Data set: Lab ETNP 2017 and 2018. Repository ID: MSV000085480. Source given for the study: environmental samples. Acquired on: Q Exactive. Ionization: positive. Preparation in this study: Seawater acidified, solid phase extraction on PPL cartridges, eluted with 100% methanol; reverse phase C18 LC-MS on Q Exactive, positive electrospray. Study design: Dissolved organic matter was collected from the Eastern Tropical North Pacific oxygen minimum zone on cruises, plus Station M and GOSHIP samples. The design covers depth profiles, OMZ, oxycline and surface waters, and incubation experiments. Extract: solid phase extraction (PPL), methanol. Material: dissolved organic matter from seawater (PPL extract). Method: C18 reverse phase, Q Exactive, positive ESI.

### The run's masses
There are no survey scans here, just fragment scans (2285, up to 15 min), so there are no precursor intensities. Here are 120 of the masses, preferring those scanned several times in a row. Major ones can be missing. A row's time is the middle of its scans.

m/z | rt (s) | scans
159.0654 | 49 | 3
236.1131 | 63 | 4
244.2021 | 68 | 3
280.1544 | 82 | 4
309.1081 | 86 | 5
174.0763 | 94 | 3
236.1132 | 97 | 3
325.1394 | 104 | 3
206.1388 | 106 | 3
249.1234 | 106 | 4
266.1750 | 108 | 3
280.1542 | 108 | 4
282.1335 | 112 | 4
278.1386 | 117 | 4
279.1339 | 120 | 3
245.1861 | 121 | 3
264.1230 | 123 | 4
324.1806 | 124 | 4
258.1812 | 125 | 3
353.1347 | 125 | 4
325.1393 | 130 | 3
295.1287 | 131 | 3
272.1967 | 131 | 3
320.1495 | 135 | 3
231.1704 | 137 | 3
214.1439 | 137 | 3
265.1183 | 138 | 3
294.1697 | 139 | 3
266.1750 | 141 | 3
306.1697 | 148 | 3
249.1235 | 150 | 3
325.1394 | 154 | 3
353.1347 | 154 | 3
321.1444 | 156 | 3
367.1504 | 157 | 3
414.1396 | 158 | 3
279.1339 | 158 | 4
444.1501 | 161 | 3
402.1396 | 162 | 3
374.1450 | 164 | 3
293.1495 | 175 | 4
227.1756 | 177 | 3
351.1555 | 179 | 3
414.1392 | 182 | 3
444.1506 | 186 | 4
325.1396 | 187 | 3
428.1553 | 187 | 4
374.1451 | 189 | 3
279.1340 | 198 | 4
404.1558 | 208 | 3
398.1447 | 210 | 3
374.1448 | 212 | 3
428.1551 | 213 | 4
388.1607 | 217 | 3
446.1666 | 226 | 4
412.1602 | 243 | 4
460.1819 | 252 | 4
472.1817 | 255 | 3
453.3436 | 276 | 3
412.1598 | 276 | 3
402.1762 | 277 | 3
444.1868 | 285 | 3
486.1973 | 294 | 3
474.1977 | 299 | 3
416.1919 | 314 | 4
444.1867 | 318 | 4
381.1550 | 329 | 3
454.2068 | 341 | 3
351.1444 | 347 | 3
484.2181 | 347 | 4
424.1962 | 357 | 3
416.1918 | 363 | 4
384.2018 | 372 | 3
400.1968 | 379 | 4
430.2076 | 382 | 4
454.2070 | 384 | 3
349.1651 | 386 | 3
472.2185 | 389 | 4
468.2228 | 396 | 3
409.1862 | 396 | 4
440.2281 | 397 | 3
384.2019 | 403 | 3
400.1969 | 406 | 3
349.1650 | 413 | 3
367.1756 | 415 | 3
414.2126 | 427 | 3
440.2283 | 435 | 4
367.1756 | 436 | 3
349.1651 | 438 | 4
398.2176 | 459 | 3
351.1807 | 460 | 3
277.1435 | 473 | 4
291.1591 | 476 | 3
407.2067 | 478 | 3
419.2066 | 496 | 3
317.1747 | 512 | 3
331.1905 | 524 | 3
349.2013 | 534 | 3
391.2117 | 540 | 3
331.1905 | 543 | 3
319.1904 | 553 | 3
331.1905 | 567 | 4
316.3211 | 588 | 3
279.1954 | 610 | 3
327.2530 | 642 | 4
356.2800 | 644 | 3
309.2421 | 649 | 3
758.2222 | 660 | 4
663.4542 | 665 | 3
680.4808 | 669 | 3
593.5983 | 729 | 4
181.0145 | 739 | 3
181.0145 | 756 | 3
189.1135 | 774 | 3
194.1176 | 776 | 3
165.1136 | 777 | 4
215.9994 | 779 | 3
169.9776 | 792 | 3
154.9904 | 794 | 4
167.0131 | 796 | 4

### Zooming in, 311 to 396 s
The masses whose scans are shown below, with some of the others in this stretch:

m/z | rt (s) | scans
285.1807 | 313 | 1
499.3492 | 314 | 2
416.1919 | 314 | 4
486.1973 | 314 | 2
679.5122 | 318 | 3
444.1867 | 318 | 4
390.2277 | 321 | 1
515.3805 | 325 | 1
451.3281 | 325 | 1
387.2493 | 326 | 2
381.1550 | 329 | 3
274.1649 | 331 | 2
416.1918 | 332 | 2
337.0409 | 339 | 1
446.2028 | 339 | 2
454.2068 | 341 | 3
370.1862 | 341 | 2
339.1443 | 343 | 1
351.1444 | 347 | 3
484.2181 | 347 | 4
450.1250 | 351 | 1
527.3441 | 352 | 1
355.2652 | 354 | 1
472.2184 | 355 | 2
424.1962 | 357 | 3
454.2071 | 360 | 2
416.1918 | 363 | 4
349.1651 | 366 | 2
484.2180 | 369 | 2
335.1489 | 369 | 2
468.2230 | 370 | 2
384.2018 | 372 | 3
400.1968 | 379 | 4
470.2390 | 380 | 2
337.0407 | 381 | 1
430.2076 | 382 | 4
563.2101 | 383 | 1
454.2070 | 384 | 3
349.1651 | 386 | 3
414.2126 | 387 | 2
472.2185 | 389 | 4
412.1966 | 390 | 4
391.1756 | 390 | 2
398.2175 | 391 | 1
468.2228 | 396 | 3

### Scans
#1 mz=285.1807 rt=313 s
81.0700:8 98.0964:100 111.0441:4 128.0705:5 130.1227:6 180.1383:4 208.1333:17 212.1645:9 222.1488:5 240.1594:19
Losses from the precursor: CH3NO to 240.1594. Tentative formulas, best first: C14H25N2O4+ 0.77. Top candidate: [M+H]+ of C14H24N2O4. Under C14H25N2O4+: fragments: 240.1594 C13H22NO3+, 222.1488 C13H20NO2+, 212.1645 C12H22NO2+, 208.1333 C12H18NO2+, 180.1383 C11H18NO+, 130.1227 C7H16NO+, 128.0705 C6H10NO2+, 98.0964 C6H12N+, 81.0700 C6H9+.

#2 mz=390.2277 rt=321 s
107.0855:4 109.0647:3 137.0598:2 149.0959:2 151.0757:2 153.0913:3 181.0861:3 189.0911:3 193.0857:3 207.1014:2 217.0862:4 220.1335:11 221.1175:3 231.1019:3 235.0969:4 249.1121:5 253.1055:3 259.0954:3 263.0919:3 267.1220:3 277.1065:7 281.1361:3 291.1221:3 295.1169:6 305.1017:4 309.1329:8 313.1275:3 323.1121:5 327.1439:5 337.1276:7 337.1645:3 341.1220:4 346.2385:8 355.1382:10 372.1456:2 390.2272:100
Losses from the precursor: CO2 to 346.2385. Fragments with one fitting formula: 153.0913 C9H13O2+, 151.0757 C9H11O2+, 149.0959 C10H13O+, 109.0647 C7H9O+, 107.0855 C8H11+.

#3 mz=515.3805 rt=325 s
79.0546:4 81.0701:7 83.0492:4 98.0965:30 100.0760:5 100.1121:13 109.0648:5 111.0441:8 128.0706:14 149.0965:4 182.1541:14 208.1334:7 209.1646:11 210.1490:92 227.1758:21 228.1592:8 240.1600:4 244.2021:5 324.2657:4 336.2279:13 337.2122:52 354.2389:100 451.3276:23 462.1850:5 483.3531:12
Losses from the precursor: CH4O to 483.3531. Fragments with one fitting formula: 128.0706 C6H10NO2+, 111.0441 C6H7O2+, 100.1121 C6H14N+, 98.0965 C6H12N+, 81.0701 C6H9+. Tentative formulas, best first: C26H51N4O6+ 0.16.

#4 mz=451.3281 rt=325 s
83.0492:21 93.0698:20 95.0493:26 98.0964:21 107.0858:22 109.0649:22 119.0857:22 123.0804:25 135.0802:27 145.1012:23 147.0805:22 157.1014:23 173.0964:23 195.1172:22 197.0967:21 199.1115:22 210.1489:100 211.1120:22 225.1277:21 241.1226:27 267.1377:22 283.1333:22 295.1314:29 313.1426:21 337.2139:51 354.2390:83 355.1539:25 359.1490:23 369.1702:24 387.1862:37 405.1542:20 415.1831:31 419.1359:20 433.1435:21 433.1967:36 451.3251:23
Ion C24H43N4O4+, likely [M+H]+ of C24H42N4O4; structure open. Likely class: Lactams. This scan alone may not settle the call.
Peaks:
83.0492 = C5H7O+
93.0698 = C7H9+
95.0493 = C6H7O+
98.0964 = C6H12N+
107.0858 = C8H11+
109.0649 = C7H9O+
119.0857 = C9H11+
123.0804 = C8H11O+
135.0802 = C9H11O+
145.1012 = C11H13+
147.0805 = C10H11O+
157.1014 = C12H13+
173.0964 = C12H13O+
195.1172 = C15H15+
197.0967 = C14H13O+
199.1115 = C14H15O+
210.1489 = C12H20NO2+
211.1120 = C15H15O+
225.1277 = C16H17O+
241.1226 = C16H17O2+
337.2139 = C21H27N3O+•
354.2390 = C18H32N3O4+ loss of C6H11N
451.3251 = C24H43N4O4+ (precursor)
Structure candidates for C24H42N4O4 [M+H]+, most likely first:
O=C1CCCCC(=O)NCCCCCCNC(=O)CCCCC(=O)NCCCCC=CN1 (in silico), p=0.12
something else, p=0.88

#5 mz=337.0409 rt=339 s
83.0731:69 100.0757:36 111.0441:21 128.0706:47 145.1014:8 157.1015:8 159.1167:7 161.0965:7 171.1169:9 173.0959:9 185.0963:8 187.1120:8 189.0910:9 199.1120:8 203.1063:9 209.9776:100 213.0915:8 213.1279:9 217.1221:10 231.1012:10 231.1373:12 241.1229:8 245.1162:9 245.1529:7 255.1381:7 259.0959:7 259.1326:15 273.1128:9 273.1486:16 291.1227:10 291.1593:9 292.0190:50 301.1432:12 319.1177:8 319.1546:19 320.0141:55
Losses from the precursor: NH3 to 320.0141, CH3NO to 292.0190. Tentative formulas, best first: C8H15N2NaO9P+ 0.62; C15H14ClN2O3S+ 0.35. Top candidate: [M+Na]+ of C8H15N2O9P. Under C8H15N2NaO9P+: peaks explained: 320.0141 C8H12NNaO9P+, 292.0190 C7H12NNaO8P+, 209.9776 C2H6NNaO7P+, 128.0706 C6H10NO2+, 111.0441 C6H7O2+, 100.0757 C5H10NO+.

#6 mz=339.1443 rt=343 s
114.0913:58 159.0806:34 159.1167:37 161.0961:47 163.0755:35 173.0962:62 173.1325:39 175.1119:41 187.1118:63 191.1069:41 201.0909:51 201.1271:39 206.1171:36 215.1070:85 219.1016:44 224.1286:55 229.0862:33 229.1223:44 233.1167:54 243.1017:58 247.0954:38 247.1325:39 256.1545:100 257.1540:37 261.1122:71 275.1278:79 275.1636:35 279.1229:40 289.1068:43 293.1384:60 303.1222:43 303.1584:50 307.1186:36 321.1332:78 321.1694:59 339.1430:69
Ion C17H23O7+, likely [M+H]+ of C17H22O7; structure open.
Peaks:
159.0806 = C11H11O+
159.1167 = C12H15+
161.0961 = C11H13O+
163.0755 = C10H11O2+
173.0962 = C12H13O+
173.1325 = C13H17+
175.1119 = C12H15O+
187.1118 = C13H15O+
191.1069 = C12H15O2+
201.0909 = C13H13O2+
201.1271 = C14H17O+
215.1070 = C14H15O2+
219.1016 = C13H15O3+
229.0862 = C14H13O3+
229.1223 = C15H17O2+
233.1167 = C14H17O3+
243.1017 = C15H15O3+
247.1325 = C15H19O3+ loss of C2H4O4
261.1122 = C15H17O4+ loss of C2H6O3
275.1278 = C16H19O4+ loss of CH2O2 + H2O
279.1229 = C15H19O5+ loss of C2H4O2
289.1068 = C16H17O5+
293.1384 = C16H21O5+ loss of CH2O2
303.1222 = C17H19O5+ loss of 2 H2O
307.1186 = C16H19O6+ loss of CH4O
321.1332 = C17H21O6+ loss of H2O
339.1430 = C17H23O7+ (precursor)

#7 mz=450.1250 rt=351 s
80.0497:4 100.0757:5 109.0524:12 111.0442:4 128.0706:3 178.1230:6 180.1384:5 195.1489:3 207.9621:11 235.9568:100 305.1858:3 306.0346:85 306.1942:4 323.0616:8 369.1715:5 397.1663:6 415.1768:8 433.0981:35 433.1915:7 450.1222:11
Losses from the precursor: NH3 to 433.0981. Tentative formulas, best first: C21H25ClN3O4S+ 0.48.

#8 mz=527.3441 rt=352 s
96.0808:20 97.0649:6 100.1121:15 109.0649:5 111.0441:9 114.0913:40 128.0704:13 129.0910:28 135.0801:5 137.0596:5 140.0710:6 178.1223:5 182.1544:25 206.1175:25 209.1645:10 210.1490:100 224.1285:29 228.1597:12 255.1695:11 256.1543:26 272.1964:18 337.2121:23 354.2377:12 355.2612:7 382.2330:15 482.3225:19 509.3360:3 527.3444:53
Ion C26H47N4O7+, likely [M+H]+ of C26H46N4O7; structure open.
Peaks:
96.0808 = C6H10N+
97.0649 = C6H9O+
100.1121 = C6H14N+
109.0649 = C7H9O+
111.0441 = C6H7O2+
114.0913 = C6H12NO+
128.0704 = C6H10NO2+
129.0910 = C7H13O2+
135.0801 = C9H11O+
137.0596 = C8H9O2+
140.0710 = C7H10NO2+
178.1223 = C11H16NO+
182.1544 = C11H20NO+
206.1175 = C12H16NO2+
209.1645 = C12H21N2O+
210.1490 = C12H20NO2+
224.1285 = C12H18NO3+
228.1597 = C12H22NO3+
255.1695 = C13H23N2O3+
256.1543 = C13H22NO4+
272.1964 = C13H26N3O3+
337.2121 = C18H29N2O4+
354.2377 = C18H32N3O4+
382.2330 = C19H32N3O5+
482.3225 = C25H44N3O6+ loss of CH3NO
527.3444 = C26H47N4O7+ (precursor)

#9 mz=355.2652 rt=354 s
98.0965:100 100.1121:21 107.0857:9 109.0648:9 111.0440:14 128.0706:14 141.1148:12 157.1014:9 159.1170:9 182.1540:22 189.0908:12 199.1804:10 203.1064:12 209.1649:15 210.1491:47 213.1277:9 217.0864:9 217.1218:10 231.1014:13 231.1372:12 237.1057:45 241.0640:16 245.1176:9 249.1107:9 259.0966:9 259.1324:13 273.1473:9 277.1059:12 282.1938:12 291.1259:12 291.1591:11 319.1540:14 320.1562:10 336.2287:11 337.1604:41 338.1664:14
Fragments with one fitting formula: 159.1170 C12H15+, 157.1014 C12H13+, 128.0706 C6H10NO2+, 111.0440 C6H7O2+, 109.0648 C7H9O+, 107.0857 C8H11+, 100.1121 C6H14N+, 98.0965 C6H12N+.

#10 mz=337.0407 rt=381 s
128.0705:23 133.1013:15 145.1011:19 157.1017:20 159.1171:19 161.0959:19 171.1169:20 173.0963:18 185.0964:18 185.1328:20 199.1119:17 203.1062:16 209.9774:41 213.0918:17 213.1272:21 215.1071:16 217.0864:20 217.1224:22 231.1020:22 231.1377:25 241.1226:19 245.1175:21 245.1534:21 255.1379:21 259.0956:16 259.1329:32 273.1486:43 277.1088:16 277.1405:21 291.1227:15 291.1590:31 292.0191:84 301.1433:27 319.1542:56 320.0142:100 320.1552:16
Losses from the precursor: NH3 to 320.0142, CH3NO to 292.0191. Fragments with one fitting formula: 133.1013 C10H13+, 128.0705 C6H10NO2+.

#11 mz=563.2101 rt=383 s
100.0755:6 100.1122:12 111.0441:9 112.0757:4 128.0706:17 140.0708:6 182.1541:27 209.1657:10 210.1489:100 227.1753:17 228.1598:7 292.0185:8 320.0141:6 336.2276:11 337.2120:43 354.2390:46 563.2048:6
Fragments with one fitting formula: 140.0708 C7H10NO2+, 128.0706 C6H10NO2+, 111.0441 C6H7O2+, 100.1122 C6H14N+, 100.0755 C5H10NO+. Tentative formulas, best first: C24H39N2O9S2+ 0.18.

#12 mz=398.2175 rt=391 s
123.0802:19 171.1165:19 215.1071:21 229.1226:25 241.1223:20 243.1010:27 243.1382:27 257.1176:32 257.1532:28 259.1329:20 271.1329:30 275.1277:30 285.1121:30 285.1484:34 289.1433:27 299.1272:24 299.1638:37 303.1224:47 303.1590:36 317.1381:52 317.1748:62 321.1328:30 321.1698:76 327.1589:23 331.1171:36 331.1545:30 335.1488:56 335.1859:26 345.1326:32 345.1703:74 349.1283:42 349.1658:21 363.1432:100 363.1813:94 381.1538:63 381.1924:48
Ion C20H32NO7+, likely [M+NH4]+ of C20H28O7; structure open.
Peaks:
123.0802 = C8H11O+
171.1165 = C13H15+
215.1071 = C14H15O2+
257.1532 = C17H21O2+
271.1329 = C17H19O3+
285.1121 = C17H17O4+
285.1484 = C18H21O3+
289.1433 = C17H21O4+
299.1272 = C18H19O4+
299.1638 = C19H23O3+
303.1224 = C17H19O5+
303.1590 = C18H23O4+
317.1381 = C18H21O5+
317.1748 = C19H25O4+
321.1328 = C17H21O6+
321.1698 = C18H25O5+ loss of C2H7NO2
327.1589 = C20H23O4+
331.1545 = C19H23O5+
335.1488 = C18H23O6+
335.1859 = C19H27O5+ loss of CH5NO2
345.1703 = C20H25O5+ loss of 2 H2O + NH3
349.1658 = C19H25O6+
363.1813 = C20H27O6+ loss of H2O + NH3
381.1924 = C20H29O7+ loss of NH3

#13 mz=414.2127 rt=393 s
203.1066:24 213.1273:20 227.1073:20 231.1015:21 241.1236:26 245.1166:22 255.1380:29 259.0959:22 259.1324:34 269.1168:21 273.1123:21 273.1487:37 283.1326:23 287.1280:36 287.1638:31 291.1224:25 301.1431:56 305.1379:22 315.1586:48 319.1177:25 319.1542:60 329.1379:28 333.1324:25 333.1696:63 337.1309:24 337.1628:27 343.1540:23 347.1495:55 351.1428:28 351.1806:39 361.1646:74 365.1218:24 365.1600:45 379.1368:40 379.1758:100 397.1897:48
Ion C20H32NO8+, likely [M+NH4]+ of C20H28O8; structure open.
Peaks:
203.1066 = C13H15O2+
213.1273 = C15H17O+
227.1073 = C15H15O2+
255.1380 = C17H19O2+
269.1168 = C17H17O3+
273.1487 = C17H21O3+
283.1326 = C18H19O3+
287.1280 = C17H19O4+
287.1638 = C18H23O3+
301.1431 = C18H21O4+
305.1379 = C17H21O5+
315.1586 = C19H23O4+
319.1177 = C17H19O6+
319.1542 = C18H23O5+
329.1379 = C19H21O5+
333.1324 = C18H21O6+
333.1696 = C19H25O5+
343.1540 = C20H23O5+
347.1495 = C19H23O6+
351.1428 = C18H23O7+
351.1806 = C19H27O6+ loss of CH5NO2
361.1646 = C20H25O6+ loss of 2 H2O + NH3
365.1600 = C19H25O7+
379.1758 = C20H27O7+ loss of H2O + NH3

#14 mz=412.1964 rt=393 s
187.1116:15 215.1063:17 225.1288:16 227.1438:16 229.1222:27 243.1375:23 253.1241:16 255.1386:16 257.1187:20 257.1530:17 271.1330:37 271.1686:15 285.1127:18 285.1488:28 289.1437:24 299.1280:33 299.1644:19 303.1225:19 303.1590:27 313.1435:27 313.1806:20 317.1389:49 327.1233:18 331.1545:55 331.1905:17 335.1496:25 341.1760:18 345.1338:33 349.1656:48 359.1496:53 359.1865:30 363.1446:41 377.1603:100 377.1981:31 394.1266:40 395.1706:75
Ion C20H30NO8+, likely [M+NH4]+ of C20H26O8; structure open.
Peaks:
187.1116 = C13H15O+
215.1063 = C14H15O2+
227.1438 = C16H19O+
229.1222 = C15H17O2+
243.1375 = C16H19O2+
255.1386 = C17H19O2+
257.1530 = C17H21O2+
271.1330 = C17H19O3+
271.1686 = C18H23O2+
285.1127 = C17H17O4+
285.1488 = C18H21O3+
289.1437 = C17H21O4+
299.1280 = C18H19O4+
299.1644 = C19H23O3+
303.1225 = C17H19O5+
303.1590 = C18H23O4+
313.1435 = C19H21O4+
317.1389 = C18H21O5+
327.1233 = C19H19O5+
331.1545 = C19H23O5+
335.1496 = C18H23O6+ loss of C2H7NO2
345.1338 = C19H21O6+
349.1656 = C19H25O6+ loss of CH5NO2
359.1496 = C20H23O6+ loss of 2 H2O + NH3
363.1446 = C19H23O7+
377.1603 = C20H25O7+ loss of H2O + NH3
395.1706 = C20H27O8+ loss of NH3

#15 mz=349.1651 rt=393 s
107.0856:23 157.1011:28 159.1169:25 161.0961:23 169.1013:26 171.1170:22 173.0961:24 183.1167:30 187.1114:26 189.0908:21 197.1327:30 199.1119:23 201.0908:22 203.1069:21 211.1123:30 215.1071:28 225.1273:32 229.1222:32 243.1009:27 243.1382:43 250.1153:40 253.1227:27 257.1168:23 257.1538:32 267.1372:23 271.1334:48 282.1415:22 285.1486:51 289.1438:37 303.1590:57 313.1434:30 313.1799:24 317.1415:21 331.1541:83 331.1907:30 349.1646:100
Composition C19H25O6+; not identified further.
Peaks:
107.0856 = C8H11+
157.1011 = C12H13+
159.1169 = C12H15+
161.0961 = C11H13O+
169.1013 = C13H13+
171.1170 = C13H15+
173.0961 = C12H13O+
183.1167 = C14H15+
187.1114 = C13H15O+
189.0908 = C12H13O2+
197.1327 = C15H17+
199.1119 = C14H15O+
201.0908 = C13H13O2+
203.1069 = C13H15O2+
211.1123 = C15H15O+
215.1071 = C14H15O2+
225.1273 = C16H17O+
229.1222 = C15H17O2+
243.1009 = C15H15O3+
243.1382 = C16H19O2+
253.1227 = C17H17O2+
257.1168 = C16H17O3+ loss of C3H8O3
257.1538 = C17H21O2+ loss of C2H4O4
267.1372 = C18H19O2+
271.1334 = C17H19O3+ loss of C2H6O3
285.1486 = C18H21O3+ loss of CH2O2 + H2O
289.1438 = C17H21O4+ loss of C2H4O2
303.1590 = C18H23O4+ loss of CH2O2
313.1434 = C19H21O4+ loss of 2 H2O
331.1541 = C19H23O5+ loss of H2O
349.1646 = C19H25O6+ (precursor)

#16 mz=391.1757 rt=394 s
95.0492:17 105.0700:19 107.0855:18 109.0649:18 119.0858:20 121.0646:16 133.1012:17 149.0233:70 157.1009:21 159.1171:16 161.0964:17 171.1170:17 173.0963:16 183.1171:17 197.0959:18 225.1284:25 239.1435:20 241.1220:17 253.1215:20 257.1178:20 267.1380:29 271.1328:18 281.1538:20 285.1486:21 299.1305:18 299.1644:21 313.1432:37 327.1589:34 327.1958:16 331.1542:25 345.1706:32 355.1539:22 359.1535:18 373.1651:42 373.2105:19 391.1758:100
Composition C21H27O7+; not identified further.
Peaks:
95.0492 = C6H7O+
105.0700 = C8H9+
107.0855 = C8H11+
109.0649 = C7H9O+
119.0858 = C9H11+
121.0646 = C8H9O+
133.1012 = C10H13+
149.0233 = C8H5O3+
157.1009 = C12H13+
159.1171 = C12H15+
161.0964 = C11H13O+
171.1170 = C13H15+
173.0963 = C12H13O+
183.1171 = C14H15+
197.0959 = C14H13O+
225.1284 = C16H17O+
239.1435 = C17H19O+
241.1220 = C16H17O2+
253.1215 = C17H17O2+
257.1178 = C16H17O3+
267.1380 = C18H19O2+
271.1328 = C17H19O3+
281.1538 = C19H21O2+
285.1486 = C18H21O3+
299.1644 = C19H23O3+ loss of C2H4O4
313.1432 = C19H21O4+ loss of C2H6O3
327.1589 = C20H23O4+ loss of CH2O2 + H2O
331.1542 = C19H23O5+ loss of C2H4O2
345.1706 = C20H25O5+ loss of CH2O2
355.1539 = C21H23O5+ loss of 2 H2O
373.1651 = C21H25O6+ loss of H2O
391.1758 = C21H27O7+ (precursor)

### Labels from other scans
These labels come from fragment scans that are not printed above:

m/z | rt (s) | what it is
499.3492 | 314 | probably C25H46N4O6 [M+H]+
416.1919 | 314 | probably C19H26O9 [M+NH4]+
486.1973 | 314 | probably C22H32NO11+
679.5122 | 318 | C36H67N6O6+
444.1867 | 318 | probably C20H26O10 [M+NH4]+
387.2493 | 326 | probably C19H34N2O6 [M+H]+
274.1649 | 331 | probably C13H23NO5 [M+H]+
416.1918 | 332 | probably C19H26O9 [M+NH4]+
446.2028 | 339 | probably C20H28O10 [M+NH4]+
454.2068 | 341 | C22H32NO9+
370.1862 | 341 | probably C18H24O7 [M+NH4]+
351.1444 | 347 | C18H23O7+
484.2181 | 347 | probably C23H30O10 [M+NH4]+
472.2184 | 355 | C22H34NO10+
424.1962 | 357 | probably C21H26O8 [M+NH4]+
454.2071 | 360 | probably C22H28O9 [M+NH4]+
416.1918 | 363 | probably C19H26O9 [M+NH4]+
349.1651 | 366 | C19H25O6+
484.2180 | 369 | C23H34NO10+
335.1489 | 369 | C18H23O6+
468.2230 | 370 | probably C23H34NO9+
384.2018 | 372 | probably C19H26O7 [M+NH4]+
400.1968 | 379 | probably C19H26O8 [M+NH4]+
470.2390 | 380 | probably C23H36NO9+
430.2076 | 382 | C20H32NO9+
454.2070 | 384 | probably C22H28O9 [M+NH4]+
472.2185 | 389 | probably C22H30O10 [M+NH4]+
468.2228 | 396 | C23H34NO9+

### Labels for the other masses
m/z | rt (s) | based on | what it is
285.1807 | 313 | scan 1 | unknown
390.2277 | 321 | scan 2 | unknown
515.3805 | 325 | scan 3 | unknown
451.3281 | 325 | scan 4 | probably C24H42N4O4 [M+H]+
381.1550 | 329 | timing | probably [M+H-H2O]+ of the molecule that gives 416.1918 (C19H26O9)
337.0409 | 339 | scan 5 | unknown
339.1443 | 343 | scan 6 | probably C17H22O7 [M+H]+
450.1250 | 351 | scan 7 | unknown
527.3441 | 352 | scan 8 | probably C26H46N4O7 [M+H]+
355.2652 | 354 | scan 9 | unknown
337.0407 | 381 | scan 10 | unknown
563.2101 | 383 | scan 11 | unknown
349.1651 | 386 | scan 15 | C19H25O6+
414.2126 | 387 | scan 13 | probably C20H28O8 [M+NH4]+
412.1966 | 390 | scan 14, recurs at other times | probably C20H26O8 [M+NH4]+ (perhaps background, or a peak's tail)
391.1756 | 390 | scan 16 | C21H27O7+
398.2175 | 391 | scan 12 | probably C20H28O7 [M+NH4]+

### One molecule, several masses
- At 332 s, 2 masses probably come from one molecule, C19H26O9: 416.1918 [M+NH4]+ and 381.1550 [M+H-H2O]+.